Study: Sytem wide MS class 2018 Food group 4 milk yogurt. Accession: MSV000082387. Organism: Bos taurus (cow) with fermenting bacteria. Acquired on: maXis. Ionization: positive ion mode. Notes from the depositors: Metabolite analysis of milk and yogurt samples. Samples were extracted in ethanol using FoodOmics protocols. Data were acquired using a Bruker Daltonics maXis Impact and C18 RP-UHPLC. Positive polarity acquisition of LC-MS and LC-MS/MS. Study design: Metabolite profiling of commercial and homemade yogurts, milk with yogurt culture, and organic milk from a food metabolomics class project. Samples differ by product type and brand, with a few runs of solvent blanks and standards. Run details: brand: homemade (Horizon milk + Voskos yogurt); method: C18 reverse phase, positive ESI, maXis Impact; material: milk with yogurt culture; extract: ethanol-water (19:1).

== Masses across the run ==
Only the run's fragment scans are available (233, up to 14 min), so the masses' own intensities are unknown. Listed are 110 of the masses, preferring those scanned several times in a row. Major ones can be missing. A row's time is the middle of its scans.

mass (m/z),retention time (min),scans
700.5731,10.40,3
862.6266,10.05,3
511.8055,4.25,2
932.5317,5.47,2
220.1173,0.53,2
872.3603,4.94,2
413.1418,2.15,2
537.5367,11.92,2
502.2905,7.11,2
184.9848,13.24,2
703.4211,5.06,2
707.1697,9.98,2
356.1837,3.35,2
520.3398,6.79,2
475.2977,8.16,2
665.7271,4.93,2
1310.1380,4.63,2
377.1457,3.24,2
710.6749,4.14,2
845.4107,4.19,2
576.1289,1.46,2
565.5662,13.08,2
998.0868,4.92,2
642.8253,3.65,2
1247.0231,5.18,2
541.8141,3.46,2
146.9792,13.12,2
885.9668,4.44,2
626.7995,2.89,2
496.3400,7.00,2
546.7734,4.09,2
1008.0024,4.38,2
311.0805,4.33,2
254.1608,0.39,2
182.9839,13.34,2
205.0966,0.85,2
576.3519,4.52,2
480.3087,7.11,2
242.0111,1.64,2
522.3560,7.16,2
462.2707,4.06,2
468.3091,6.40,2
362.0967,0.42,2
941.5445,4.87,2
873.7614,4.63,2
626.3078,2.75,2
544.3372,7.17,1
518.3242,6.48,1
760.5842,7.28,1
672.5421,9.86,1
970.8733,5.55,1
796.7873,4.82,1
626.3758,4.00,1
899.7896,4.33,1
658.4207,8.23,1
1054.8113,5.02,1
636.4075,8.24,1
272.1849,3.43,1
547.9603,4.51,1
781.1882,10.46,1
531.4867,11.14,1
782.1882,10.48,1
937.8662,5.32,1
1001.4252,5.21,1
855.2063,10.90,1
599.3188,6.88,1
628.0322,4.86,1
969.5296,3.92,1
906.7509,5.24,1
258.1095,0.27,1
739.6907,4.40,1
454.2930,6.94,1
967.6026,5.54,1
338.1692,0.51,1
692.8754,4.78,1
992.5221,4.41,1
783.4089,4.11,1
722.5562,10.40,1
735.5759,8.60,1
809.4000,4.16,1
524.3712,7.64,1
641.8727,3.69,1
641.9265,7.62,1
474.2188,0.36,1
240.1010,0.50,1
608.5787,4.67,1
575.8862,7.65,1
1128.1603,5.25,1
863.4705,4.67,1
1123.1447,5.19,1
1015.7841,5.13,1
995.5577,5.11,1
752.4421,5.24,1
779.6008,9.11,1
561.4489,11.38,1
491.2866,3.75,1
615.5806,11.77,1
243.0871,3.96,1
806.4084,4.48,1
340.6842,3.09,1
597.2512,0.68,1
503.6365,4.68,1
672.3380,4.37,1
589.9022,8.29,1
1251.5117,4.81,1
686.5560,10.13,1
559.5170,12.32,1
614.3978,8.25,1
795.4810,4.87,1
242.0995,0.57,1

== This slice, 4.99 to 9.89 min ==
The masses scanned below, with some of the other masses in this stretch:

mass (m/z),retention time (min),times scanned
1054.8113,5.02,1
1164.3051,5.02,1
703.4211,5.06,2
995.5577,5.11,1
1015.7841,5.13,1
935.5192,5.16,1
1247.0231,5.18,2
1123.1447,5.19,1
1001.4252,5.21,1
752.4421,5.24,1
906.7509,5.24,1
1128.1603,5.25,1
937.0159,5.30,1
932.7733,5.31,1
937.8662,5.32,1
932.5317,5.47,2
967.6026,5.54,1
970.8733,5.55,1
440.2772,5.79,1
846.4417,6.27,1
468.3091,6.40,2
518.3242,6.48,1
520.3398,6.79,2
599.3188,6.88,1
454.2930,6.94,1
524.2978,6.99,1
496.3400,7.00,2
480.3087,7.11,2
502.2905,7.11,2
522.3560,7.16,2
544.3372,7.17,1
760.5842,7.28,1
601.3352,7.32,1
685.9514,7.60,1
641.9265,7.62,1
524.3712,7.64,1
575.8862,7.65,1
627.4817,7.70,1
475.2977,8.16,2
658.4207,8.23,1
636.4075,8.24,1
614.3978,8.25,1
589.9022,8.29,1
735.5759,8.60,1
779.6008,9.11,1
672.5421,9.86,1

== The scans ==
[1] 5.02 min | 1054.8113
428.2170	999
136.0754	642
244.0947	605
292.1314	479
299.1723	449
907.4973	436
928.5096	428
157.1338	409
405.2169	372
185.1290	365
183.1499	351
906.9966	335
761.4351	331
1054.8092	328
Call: Low-mass fragments fit 136.0754 C8H10NO+. Often a marker: 136.0754 (tyrosine immonium); isomers are possible.

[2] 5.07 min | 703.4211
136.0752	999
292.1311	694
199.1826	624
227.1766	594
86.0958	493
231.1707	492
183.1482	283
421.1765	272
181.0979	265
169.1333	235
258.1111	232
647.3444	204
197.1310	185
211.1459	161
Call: Low-mass fragments fit 169.1333 C9H17N2O+, 136.0752 C8H10NO+, 86.0958 C5H12N+. Often a marker: 136.0752 (tyrosine immonium), 86.0958 (leucine or isoleucine immonium); isomers are possible.

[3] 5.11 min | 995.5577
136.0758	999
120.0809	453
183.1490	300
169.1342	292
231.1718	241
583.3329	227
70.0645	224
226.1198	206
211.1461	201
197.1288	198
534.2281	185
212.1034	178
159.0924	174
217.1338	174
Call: Low-mass fragments fit 70.0645 C4H8N+. Often a marker: 70.0645 (proline immonium); isomers are possible.

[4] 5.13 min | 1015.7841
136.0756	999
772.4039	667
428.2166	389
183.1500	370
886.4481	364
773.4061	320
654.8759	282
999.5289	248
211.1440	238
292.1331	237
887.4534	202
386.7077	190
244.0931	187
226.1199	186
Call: Low-mass fragments fit 136.0756 C8H10NO+. Often a marker: 136.0756 (tyrosine immonium); isomers are possible.

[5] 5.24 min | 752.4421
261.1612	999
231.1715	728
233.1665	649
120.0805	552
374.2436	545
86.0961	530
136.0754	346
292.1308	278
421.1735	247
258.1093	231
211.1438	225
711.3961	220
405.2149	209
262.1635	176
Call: Low-mass fragments fit 136.0754 C8H10NO+, 120.0805 C8H10N+, 86.0961 C5H12N+. Often a marker: 136.0754 (tyrosine immonium), 120.0805 (phenylalanine immonium), 86.0961 (leucine or isoleucine immonium); isomers are possible.

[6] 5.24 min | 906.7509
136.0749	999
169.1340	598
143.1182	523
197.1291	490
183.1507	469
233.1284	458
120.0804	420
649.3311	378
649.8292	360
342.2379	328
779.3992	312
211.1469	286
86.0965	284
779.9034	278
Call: Low-mass fragments fit 136.0749 C8H10NO+, 120.0804 C8H10N+, 86.0965 C5H12N+. Often a marker: 136.0749 (tyrosine immonium), 120.0804 (phenylalanine immonium), 86.0965 (leucine or isoleucine immonium); isomers are possible.

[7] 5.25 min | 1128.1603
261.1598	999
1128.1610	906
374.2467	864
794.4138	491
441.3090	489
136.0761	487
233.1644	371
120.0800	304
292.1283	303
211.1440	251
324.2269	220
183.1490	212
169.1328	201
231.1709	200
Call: Low-mass fragments fit 169.1328 C9H17N2O+, 120.0800 C8H10N+. Often a marker: 120.0800 (phenylalanine immonium); isomers are possible.

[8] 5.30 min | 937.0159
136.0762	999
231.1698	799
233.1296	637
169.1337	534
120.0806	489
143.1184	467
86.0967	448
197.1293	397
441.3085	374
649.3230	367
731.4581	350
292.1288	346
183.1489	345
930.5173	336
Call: Low-mass fragments fit 120.0806 C8H10N+, 86.0967 C5H12N+. Often a marker: 120.0806 (phenylalanine immonium), 86.0967 (leucine or isoleucine immonium); isomers are possible.

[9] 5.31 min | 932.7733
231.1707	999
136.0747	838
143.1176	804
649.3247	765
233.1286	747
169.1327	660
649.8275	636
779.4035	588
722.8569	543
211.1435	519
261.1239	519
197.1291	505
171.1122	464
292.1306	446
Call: Low-mass fragments fit 169.1327 C9H17N2O+, 143.1176 C7H15N2O+.

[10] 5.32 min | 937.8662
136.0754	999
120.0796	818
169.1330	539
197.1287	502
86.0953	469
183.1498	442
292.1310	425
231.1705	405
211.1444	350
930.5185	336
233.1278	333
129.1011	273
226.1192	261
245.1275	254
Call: Low-mass fragments fit 169.1330 C9H17N2O+, 136.0754 C8H10NO+, 120.0796 C8H10N+, 86.0953 C5H12N+. Often a marker: 136.0754 (tyrosine immonium), 120.0796 (phenylalanine immonium), 86.0953 (leucine or isoleucine immonium); isomers are possible.

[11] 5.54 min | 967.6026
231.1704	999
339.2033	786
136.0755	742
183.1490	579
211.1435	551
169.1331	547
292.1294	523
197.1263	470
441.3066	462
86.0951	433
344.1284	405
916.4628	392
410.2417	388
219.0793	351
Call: Low-mass fragments fit 169.1331 C9H17N2O+, 136.0755 C8H10NO+, 86.0951 C5H12N+. Often a marker: 136.0755 (tyrosine immonium), 86.0951 (leucine or isoleucine immonium); isomers are possible.

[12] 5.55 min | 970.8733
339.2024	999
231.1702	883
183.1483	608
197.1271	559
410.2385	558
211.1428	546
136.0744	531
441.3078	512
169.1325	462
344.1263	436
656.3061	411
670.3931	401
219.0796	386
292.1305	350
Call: Low-mass fragments fit 169.1325 C9H17N2O+.

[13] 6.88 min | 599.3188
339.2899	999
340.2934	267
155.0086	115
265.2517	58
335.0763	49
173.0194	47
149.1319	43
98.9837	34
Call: Ion formula C27H52O12P+; adduct and structure open.

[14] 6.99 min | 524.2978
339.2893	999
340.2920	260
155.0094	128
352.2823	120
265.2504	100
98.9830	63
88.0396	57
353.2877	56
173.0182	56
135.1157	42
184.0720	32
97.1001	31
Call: A weak lead: LPS 18:1, C24H46NO9P, [M+H]+.

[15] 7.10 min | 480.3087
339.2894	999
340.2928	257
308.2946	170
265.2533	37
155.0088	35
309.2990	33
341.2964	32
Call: Fragments are those of a lysophosphatidylethanolamine. Mass fits LPE 18:1, C23H46NO7P, as [M+H]+.

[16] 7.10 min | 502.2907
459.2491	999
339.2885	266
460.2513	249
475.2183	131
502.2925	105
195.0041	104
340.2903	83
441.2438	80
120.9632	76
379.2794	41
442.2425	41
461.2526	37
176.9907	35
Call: Comes out with scan 15, and the two masses fit one molecule, C23H46NO7P, as [M+H]+ there and [M+Na]+ here. C23H46NO7P, seen as [M+Na]+: LPE 18:1. Compound class: lysophosphatidylethanolamine.
Assigned peaks: 176.9907: C3H7NaO5P+; 339.2885: C21H39O3+; 379.2794: C21H40NaO4+; 502.2925: C23H46NNaO7P+ (precursor)

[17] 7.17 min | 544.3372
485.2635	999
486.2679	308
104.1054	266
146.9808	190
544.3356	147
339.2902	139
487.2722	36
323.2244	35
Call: Ion formula C26H52NNaO7P+; adduct and structure open.

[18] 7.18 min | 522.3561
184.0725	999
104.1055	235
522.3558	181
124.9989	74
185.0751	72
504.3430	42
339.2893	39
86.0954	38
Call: Fragments are those of a lysophosphatidylcholine. Mass fits LPC 18:1, C26H52NO7P, as [M+H]+. The chain is known only by its carbons and double bonds.
Assigned peaks: 104.1055: C5H14NO+; 124.9989: C2H6O4P+; 184.0725: C5H15NO4P+; 504.3430: C26H51NO6P+ loss of H2O; 522.3558: C26H53NO7P+ (precursor)

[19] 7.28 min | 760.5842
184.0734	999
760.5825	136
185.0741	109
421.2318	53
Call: Likely formula C42H82NO8P ([M+H]+, ion C42H83NO8P+). (p = 0.91). Class: Glycerophospholipids.
Assigned peaks: 421.2318: C20H38O7P+; 760.5825: C42H83NO8P+ (precursor)

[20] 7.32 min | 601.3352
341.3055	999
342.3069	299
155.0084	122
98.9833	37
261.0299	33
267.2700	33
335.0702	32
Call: Ion formula C27H54O12P+; adduct and structure open. This scan alone may not settle the call.

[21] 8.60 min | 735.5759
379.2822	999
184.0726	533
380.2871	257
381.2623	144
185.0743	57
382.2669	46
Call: Formula candidates: C42H80NaO8+ 0.18.

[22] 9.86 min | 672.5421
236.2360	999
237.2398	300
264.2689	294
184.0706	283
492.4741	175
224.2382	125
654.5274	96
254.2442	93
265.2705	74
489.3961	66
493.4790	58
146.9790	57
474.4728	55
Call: Likely the lipid HexCer 32:1;O2 (C38H73NO8, [M+H]+). (p = 0.73).
Assigned peaks: 236.2360: C16H30N+; 492.4741: C32H62NO2+; 654.5274: C38H72NO7+ loss of H2O

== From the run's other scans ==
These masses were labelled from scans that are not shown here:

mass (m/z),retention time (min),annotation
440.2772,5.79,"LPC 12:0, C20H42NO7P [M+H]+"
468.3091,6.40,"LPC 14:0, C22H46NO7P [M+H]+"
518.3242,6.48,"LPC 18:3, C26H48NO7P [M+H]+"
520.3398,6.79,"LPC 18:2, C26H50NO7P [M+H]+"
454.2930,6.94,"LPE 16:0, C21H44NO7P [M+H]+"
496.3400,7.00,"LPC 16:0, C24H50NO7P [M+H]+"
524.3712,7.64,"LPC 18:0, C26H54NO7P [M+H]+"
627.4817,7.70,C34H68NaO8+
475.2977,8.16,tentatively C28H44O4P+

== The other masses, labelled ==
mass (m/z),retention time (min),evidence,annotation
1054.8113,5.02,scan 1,unknown
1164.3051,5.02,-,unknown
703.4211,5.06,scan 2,unknown
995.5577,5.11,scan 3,unknown
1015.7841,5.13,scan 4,unknown
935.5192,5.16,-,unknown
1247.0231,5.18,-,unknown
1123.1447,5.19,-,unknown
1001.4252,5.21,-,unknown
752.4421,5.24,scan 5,unknown
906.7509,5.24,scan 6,unknown
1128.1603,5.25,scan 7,unknown
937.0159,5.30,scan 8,unknown
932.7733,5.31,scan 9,unknown
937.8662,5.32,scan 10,unknown
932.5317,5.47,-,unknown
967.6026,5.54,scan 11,unknown
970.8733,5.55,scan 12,unknown
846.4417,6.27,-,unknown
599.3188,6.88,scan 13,probably C27H52O12P+
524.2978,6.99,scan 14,"tentatively LPS 18:1, C24H46NO9P [M+H]+"
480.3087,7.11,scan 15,"LPE 18:1, C23H46NO7P [M+H]+"
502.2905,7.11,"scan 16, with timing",probably [M+Na]+ of the molecule that gives 480.3087 (LPE 18:1)
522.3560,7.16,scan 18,"LPC 18:1, C26H52NO7P [M+H]+"
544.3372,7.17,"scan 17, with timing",probably [M+Na]+ of the molecule that gives 522.3560 (LPC 18:1)
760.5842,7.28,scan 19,probably C42H82NO8P [M+H]+
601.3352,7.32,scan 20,probably C27H54O12P+
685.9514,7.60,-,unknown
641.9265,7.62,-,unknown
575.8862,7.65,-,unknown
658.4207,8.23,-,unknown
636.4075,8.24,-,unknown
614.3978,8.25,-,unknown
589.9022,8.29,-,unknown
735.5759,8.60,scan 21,unknown
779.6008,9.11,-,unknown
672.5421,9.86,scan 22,"likely HexCer 32:1;O2, C38H73NO8 [M+H]+"

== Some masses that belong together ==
- At 7.11 min, 2 masses probably come from one molecule, LPE 18:1 (C23H46NO7P): 480.3087 [M+H]+ and 502.2905 [M+Na]+.
- At 7.16 min, 2 masses probably come from one molecule, LPC 18:1 (C26H52NO7P): 522.3560 [M+H]+ and 544.3372 [M+Na]+.